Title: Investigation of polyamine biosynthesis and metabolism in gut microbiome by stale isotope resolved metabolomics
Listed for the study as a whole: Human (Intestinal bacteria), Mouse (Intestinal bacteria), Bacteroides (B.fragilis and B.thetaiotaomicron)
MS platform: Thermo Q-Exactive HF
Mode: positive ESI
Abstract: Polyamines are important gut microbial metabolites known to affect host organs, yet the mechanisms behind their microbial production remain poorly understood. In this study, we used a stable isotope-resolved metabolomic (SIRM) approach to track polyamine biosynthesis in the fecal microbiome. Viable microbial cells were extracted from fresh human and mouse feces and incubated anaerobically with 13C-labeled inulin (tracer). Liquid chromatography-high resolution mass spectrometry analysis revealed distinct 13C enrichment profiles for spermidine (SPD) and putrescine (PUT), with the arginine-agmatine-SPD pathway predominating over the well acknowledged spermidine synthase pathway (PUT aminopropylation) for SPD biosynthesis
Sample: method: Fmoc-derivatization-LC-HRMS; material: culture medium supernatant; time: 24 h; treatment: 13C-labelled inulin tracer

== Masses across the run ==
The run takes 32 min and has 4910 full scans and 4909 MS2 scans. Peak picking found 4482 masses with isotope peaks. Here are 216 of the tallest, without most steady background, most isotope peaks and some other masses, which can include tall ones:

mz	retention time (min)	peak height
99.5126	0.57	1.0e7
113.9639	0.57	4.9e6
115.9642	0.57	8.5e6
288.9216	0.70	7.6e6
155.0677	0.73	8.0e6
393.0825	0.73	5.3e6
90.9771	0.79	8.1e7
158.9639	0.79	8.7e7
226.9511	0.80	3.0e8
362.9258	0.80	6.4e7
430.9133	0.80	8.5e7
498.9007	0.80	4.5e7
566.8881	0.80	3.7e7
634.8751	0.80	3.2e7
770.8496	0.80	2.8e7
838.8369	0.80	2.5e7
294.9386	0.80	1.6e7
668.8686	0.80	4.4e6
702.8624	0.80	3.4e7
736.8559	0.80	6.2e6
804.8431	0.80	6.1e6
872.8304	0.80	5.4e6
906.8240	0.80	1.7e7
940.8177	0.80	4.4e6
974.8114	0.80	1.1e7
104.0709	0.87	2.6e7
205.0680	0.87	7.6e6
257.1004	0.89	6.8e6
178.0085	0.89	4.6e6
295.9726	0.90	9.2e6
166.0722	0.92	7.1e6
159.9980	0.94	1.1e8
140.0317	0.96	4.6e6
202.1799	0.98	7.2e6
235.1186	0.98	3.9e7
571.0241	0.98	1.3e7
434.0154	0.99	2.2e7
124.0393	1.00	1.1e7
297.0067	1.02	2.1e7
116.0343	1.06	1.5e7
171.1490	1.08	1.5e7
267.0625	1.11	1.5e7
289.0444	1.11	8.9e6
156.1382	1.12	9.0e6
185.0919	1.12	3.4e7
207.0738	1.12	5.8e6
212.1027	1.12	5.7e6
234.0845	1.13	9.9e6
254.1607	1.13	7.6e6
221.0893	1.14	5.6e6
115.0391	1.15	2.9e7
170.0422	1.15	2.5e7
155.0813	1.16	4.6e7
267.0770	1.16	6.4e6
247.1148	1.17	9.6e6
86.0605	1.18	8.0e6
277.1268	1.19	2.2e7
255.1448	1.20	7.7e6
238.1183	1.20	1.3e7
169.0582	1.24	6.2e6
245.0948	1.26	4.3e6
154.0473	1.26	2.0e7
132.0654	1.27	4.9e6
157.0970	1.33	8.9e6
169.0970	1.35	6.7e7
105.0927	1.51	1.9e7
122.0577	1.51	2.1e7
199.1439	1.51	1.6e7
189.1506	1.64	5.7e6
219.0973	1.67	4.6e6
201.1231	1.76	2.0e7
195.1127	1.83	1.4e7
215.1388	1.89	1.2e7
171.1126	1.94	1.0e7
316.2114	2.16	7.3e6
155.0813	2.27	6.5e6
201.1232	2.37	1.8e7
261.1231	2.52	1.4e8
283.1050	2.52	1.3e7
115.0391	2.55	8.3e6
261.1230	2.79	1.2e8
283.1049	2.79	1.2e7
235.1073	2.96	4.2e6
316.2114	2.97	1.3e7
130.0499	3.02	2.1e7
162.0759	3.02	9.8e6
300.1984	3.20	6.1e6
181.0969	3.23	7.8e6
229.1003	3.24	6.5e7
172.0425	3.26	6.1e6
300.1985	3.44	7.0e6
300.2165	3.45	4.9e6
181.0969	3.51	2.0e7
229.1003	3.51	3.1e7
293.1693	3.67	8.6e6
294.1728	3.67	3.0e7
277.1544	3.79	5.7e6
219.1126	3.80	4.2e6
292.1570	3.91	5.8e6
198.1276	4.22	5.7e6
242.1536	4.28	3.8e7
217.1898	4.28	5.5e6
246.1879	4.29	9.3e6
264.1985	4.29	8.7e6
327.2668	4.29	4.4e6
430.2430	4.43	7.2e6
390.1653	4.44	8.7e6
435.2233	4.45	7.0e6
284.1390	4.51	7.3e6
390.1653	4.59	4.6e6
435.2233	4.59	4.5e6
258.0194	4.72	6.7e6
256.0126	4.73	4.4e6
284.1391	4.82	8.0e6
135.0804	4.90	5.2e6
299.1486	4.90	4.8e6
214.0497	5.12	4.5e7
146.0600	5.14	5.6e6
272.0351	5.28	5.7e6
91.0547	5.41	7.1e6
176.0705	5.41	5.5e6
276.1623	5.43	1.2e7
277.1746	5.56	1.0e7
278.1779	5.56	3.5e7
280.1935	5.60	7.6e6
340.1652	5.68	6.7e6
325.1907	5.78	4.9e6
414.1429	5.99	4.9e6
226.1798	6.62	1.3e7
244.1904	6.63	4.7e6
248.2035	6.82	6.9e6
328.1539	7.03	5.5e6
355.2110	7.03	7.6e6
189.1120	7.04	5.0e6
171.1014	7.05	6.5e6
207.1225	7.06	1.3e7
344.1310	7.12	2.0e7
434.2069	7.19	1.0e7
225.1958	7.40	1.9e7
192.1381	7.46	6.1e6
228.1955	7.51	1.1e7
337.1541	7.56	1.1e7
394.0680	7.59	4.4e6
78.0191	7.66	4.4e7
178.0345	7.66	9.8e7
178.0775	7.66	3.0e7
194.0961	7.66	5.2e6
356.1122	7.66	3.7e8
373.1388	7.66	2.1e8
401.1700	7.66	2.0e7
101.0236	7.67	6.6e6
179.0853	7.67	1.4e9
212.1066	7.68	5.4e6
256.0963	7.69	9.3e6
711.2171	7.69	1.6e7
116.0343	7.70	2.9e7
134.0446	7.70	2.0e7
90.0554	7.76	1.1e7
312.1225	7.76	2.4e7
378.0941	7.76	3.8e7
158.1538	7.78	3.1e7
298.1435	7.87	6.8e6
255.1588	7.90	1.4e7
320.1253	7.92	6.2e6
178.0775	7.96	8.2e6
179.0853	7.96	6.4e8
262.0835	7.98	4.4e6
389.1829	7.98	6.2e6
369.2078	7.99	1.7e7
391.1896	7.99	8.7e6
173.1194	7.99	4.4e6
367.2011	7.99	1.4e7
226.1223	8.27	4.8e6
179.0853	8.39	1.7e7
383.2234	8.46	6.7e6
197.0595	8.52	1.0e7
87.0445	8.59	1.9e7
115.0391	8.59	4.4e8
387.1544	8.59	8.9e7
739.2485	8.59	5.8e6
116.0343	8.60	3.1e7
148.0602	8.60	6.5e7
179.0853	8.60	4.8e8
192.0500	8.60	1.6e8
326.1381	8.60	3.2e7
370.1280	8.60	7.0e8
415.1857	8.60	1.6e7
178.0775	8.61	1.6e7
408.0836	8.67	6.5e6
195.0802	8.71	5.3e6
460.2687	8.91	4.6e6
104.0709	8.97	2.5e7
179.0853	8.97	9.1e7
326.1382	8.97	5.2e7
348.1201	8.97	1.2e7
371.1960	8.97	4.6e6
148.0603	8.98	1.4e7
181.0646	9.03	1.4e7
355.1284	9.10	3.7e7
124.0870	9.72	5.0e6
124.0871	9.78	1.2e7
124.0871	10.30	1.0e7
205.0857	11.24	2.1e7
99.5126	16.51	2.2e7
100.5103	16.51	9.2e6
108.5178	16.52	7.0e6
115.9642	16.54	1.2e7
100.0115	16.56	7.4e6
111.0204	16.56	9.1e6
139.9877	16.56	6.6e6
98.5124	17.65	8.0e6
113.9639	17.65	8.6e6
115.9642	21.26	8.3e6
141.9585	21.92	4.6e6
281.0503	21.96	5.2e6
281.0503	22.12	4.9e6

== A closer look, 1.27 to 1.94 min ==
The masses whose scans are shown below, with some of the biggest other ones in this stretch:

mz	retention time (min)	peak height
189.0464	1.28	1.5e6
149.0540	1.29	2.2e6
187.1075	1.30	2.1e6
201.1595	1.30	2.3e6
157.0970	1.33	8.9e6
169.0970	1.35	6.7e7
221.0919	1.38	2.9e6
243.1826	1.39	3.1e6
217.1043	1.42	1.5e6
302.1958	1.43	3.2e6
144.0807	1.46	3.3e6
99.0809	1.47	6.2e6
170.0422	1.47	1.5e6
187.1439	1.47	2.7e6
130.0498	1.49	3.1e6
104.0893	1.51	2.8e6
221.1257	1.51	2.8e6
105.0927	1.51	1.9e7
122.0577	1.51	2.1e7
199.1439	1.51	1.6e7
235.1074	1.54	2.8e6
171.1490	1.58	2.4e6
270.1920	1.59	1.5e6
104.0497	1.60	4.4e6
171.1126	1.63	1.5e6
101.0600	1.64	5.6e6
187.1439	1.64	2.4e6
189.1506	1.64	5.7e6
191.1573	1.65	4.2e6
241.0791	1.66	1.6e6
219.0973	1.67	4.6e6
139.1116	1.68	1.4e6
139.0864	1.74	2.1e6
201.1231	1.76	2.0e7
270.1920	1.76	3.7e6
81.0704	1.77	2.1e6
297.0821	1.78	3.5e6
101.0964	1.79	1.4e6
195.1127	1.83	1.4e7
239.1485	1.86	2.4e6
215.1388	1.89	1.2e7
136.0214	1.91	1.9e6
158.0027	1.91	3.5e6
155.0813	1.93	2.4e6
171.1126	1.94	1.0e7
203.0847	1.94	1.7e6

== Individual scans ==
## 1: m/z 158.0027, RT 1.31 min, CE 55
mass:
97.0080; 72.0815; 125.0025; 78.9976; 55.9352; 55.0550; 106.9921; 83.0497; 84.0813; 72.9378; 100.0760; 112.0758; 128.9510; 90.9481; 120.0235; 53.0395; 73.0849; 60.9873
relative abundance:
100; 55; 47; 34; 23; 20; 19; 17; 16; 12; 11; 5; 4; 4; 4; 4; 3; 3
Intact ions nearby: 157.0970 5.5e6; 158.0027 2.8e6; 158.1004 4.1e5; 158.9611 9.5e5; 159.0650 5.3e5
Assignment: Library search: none. No formula scored well.

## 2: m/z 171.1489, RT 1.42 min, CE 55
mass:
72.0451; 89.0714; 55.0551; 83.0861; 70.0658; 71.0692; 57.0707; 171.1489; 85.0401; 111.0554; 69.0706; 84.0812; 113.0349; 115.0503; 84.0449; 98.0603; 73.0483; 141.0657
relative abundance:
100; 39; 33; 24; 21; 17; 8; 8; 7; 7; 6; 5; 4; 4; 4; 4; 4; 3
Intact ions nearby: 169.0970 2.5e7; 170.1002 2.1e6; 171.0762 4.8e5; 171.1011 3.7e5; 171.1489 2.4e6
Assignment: Ion C9H19N2O+, likely [M+H]+ of C9H18N2O; structure open.
Peak assignments: 171.1489: C9H19N2O+ (precursor) | 89.0714: C3H9N2O+ | 85.0401: C3H5N2O+ | 84.0812: C5H10N+ | 84.0449: C4H6NO+ | 83.0861: C6H11+ | 72.0451: C3H6NO+ | 70.0658: C4H8N+ | 69.0706: C5H9+ | 57.0707: C4H9+ | 55.0551: C4H7+
Possible structures for C9H18N2O [M+H]+ (probability): 3-Cyclohexyl-1,1-dimethylurea, CN(C)C(=O)NC1CCCCC1, p=0.27 | not listed, p=0.73

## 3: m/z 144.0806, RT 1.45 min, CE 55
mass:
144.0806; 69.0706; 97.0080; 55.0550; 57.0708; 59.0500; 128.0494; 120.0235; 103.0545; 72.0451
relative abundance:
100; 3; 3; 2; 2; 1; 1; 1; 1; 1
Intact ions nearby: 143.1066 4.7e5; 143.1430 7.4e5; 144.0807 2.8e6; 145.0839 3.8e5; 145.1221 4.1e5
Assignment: Composition C10H10N+; not identified further.

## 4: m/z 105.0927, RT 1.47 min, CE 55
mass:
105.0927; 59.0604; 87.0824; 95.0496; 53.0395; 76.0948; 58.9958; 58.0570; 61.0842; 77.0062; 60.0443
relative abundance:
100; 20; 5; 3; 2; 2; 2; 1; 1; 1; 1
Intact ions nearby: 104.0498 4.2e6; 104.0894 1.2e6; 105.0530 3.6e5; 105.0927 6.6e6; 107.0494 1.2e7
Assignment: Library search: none. No formula scored well. Neutral losses: H2O to 87.0824.

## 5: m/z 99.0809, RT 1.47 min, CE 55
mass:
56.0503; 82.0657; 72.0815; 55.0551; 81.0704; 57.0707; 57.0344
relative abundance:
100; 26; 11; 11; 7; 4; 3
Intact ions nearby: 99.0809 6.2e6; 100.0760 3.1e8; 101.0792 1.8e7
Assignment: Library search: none. No formula scored well. By mass alone: 81.0704 C6H9+.

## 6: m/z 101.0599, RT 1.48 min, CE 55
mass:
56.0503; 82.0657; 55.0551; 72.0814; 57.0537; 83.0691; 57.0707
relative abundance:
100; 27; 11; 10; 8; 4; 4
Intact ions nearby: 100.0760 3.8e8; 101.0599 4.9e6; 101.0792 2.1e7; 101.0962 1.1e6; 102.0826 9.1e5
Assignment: Ion C5H9O2+, likely [M+H]+ of C5H8O2; structure open. The spectrum may be mixed.

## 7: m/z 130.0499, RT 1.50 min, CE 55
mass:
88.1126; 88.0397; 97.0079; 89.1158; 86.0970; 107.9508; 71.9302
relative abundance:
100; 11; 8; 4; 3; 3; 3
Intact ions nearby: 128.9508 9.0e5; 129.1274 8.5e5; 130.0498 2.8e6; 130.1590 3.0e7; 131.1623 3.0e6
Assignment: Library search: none. No formula scored well. By mass alone: 88.0397 C3H6NO2+. The spectrum may be mixed.

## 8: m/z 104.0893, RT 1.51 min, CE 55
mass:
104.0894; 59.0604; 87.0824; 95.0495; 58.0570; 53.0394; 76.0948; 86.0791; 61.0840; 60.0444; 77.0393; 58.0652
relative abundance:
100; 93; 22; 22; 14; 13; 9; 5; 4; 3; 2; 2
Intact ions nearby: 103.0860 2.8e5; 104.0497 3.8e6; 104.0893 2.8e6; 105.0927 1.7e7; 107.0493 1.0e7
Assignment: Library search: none. No formula scored well. The spectrum may be mixed.

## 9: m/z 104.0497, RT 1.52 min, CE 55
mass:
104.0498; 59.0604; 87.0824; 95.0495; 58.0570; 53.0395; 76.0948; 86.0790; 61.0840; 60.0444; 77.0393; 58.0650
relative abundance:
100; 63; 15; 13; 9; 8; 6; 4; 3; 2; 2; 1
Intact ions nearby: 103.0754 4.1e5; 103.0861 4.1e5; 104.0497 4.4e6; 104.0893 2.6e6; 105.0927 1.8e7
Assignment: Composition C7H6N+; not identified further. This scan alone may not settle the call.

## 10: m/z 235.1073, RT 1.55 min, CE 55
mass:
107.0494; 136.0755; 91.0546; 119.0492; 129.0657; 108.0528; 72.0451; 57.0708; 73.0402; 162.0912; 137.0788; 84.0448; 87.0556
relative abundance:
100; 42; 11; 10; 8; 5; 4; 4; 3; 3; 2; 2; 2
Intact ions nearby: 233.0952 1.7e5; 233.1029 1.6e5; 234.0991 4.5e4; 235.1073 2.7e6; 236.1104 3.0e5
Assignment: Tentatively cyclo(L-Tyr-Ala), CC1NC(=O)C(Cc2ccc(O)cc2)NC1=O or a related isomer (C12H14N2O3, [M+H]+).
Peak assignments: 136.0755: C8H10NO+ | 129.0657: C5H9N2O2+ | 119.0492: C8H7O+ | 107.0494: C7H7O+ | 91.0546: C7H7+ | 72.0451: C3H6NO+

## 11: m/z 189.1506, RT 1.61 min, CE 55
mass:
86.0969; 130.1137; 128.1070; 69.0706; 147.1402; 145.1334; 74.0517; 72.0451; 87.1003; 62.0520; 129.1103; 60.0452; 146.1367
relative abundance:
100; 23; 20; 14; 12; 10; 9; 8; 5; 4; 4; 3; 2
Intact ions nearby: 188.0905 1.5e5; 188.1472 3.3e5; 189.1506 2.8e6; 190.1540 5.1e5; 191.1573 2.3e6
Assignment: C9H18N2O2, seen as [M+H]+; assigned to N-(5-acetamidopentyl)acetamide, CC(=O)NCCCCCNC(C)=O. Class: Carboxylic acids and derivatives. What was isolated is the M+2 isotope of that ion.

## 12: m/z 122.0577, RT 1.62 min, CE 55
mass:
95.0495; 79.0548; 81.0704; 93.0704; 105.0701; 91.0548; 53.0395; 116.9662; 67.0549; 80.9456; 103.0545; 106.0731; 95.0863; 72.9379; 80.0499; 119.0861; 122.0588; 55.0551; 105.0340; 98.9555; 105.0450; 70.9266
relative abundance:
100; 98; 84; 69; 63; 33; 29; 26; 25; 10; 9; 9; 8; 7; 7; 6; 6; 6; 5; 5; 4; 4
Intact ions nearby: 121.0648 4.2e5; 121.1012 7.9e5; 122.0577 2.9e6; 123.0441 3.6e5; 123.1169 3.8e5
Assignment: Best ion formula, uncertain: C5H9NNaO+. Another ion of the same compound would help confirm this. Some main peaks are unassigned, so the spectrum may be mixed.

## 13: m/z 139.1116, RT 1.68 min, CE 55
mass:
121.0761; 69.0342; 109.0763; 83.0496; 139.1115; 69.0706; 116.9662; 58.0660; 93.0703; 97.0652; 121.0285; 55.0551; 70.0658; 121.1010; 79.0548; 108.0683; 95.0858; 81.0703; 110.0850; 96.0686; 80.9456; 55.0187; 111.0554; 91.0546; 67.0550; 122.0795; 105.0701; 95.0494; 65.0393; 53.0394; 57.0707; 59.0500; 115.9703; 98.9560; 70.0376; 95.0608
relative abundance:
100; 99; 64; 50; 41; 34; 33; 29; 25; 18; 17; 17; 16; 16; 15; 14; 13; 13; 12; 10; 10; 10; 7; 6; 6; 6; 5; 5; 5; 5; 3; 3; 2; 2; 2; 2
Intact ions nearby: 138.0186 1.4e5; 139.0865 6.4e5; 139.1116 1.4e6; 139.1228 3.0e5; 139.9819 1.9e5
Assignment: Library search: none. No formula scored well. Neutral losses: H2O to 121.1010, C3H6 to 97.0652, C2H6O to 93.0703, C4H8 to 83.0496. By mass alone: 121.1010 C9H13+, 109.0763 C6H9N2+, 97.0652 C6H9O+, 95.0858 C7H11+, 95.0494 C6H7O+, 93.0703 C7H9+, 83.0496 C5H7O+, 81.0703 C6H9+, 79.0548 C6H7+.

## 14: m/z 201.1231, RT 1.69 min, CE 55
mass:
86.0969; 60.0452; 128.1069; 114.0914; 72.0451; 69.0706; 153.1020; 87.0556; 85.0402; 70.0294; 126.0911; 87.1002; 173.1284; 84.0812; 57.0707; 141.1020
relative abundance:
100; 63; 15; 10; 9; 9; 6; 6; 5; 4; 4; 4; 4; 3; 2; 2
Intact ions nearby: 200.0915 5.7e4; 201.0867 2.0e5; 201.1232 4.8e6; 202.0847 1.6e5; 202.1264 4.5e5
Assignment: Ion C9H17N2O3+, likely [M+H]+ of C9H16N2O3; structure open. Class: Carboxylic acids and derivatives.
Peak assignments: 153.1020: C8H13N2O+ | 128.1069: C7H14NO+ | 126.0911: C7H12NO+ | 114.0914: C6H12NO+ | 87.0556: C3H7N2O+ | 86.0969: C5H12N+ | 85.0402: C3H5N2O+ | 72.0451: C3H6NO+ | 70.0294: C3H4NO+ | 69.0706: C5H9+ | 60.0452: C2H6NO+

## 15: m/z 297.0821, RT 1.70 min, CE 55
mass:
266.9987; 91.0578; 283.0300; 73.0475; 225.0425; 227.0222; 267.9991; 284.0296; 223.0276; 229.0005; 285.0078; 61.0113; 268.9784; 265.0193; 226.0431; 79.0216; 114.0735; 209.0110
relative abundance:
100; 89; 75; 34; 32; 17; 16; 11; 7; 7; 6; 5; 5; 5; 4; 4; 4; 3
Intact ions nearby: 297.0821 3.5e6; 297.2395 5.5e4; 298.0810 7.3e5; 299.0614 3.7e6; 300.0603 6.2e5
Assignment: Reads as siloxane background ion.

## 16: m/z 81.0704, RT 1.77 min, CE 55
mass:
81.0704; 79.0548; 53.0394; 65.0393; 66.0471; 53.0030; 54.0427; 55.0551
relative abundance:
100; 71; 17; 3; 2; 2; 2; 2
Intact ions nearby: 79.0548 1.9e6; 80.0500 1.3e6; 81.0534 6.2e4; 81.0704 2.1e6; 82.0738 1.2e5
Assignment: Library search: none. No formula scored well. Neutral losses: C2H4 to 53.0394. By mass alone: 79.0548 C6H7+.

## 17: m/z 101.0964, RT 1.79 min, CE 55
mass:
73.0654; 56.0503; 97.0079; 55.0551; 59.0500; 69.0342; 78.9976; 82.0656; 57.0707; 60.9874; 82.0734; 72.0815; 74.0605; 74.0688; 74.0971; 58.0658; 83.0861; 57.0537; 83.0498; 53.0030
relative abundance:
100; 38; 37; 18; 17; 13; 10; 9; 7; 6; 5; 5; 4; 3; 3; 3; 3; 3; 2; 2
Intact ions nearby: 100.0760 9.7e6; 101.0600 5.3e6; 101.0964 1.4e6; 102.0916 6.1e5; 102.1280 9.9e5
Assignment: Best ion formula, uncertain: C6H13O+. The spectrum may be mixed.
Peak assignments: 73.0654: C4H9O+ | 59.0500: C3H7O+ | 57.0707: C4H9+ | 55.0551: C4H7+
Possible structures for C6H12O [M+H]+ (probability): 2-ethyl-2-methylcyclopropan-1-ol, CCC1(C)CC1O, p=0.09 | 2-Methylpentanal, CCCC(C)C=O, p=0.08 | 2-Hexanone, CCCCC(C)=O, p=0.07 | 1-ethoxy-2-methylcyclopropane, CCOC1CC1C, p=0.05 | not listed, p=0.71

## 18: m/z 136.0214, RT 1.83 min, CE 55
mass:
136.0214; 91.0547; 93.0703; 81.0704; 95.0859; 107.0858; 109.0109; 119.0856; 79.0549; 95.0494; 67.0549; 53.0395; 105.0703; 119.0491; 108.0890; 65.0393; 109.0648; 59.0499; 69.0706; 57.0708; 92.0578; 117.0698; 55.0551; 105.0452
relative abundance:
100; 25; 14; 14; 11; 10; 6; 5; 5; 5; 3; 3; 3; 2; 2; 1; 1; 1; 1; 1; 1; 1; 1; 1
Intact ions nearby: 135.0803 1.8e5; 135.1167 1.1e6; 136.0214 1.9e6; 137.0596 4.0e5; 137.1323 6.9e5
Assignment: Best ion formula, uncertain: C7H6NS+.

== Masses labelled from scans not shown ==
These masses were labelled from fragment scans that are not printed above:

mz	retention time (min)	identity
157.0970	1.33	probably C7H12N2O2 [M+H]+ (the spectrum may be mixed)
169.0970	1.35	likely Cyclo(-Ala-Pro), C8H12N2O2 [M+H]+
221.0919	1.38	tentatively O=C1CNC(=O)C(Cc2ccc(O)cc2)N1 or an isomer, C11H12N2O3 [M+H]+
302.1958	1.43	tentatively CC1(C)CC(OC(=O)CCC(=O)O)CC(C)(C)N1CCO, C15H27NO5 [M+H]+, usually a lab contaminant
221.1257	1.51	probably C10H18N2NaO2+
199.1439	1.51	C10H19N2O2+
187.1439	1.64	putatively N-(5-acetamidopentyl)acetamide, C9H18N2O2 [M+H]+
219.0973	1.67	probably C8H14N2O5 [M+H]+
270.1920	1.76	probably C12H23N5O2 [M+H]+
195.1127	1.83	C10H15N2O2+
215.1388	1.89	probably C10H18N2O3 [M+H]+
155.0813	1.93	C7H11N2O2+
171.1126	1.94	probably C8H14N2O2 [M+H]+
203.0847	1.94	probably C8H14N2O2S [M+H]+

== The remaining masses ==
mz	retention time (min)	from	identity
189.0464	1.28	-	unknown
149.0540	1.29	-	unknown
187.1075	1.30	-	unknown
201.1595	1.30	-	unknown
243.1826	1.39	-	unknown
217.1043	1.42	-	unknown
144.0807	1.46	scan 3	probably C10H10N+
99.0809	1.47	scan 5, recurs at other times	unknown (perhaps background, or a peak's tail)
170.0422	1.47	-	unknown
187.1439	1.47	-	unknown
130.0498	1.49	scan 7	unknown
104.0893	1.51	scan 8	unknown
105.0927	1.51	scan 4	unknown
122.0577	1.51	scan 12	tentatively C5H9NNaO+ (the spectrum may be mixed)
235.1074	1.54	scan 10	tentatively cyclo(L-Tyr-Ala) or an isomer, C12H14N2O3 [M+H]+
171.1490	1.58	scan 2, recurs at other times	probably C9H18N2O [M+H]+ (perhaps background, or a peak's tail)
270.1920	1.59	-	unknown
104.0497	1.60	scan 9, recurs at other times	probably C7H6N+ (perhaps background, or a peak's tail)
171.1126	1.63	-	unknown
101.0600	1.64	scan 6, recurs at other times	probably C5H8O2 [M+H]+ (the spectrum may be mixed) (perhaps background, or a peak's tail)
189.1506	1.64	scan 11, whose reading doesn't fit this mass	unknown
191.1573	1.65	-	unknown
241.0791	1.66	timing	probably [M+Na]+ of the molecule that gives 219.0973 (C8H14N2O5)
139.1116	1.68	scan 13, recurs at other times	unknown (perhaps background, or a peak's tail)
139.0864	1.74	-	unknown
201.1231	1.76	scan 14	probably C9H16N2O3 [M+H]+
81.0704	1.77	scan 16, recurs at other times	unknown (perhaps background, or a peak's tail)
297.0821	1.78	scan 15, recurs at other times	probably a siloxane background ion (perhaps background, or a peak's tail)
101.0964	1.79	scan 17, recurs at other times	tentatively C6H13O+ (the spectrum may be mixed) (perhaps background, or a peak's tail)
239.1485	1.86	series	probably a PEG-type polymer or detergent, one of a series with steps of C2H4O
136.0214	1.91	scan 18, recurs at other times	tentatively C7H6NS+ (perhaps background, or a peak's tail)
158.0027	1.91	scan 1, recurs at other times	unknown (perhaps background, or a peak's tail)

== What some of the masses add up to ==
- At 1.67 min, 2 masses probably come from one molecule, C8H14N2O5: 219.0973 [M+H]+ and 241.0791 [M+Na]+.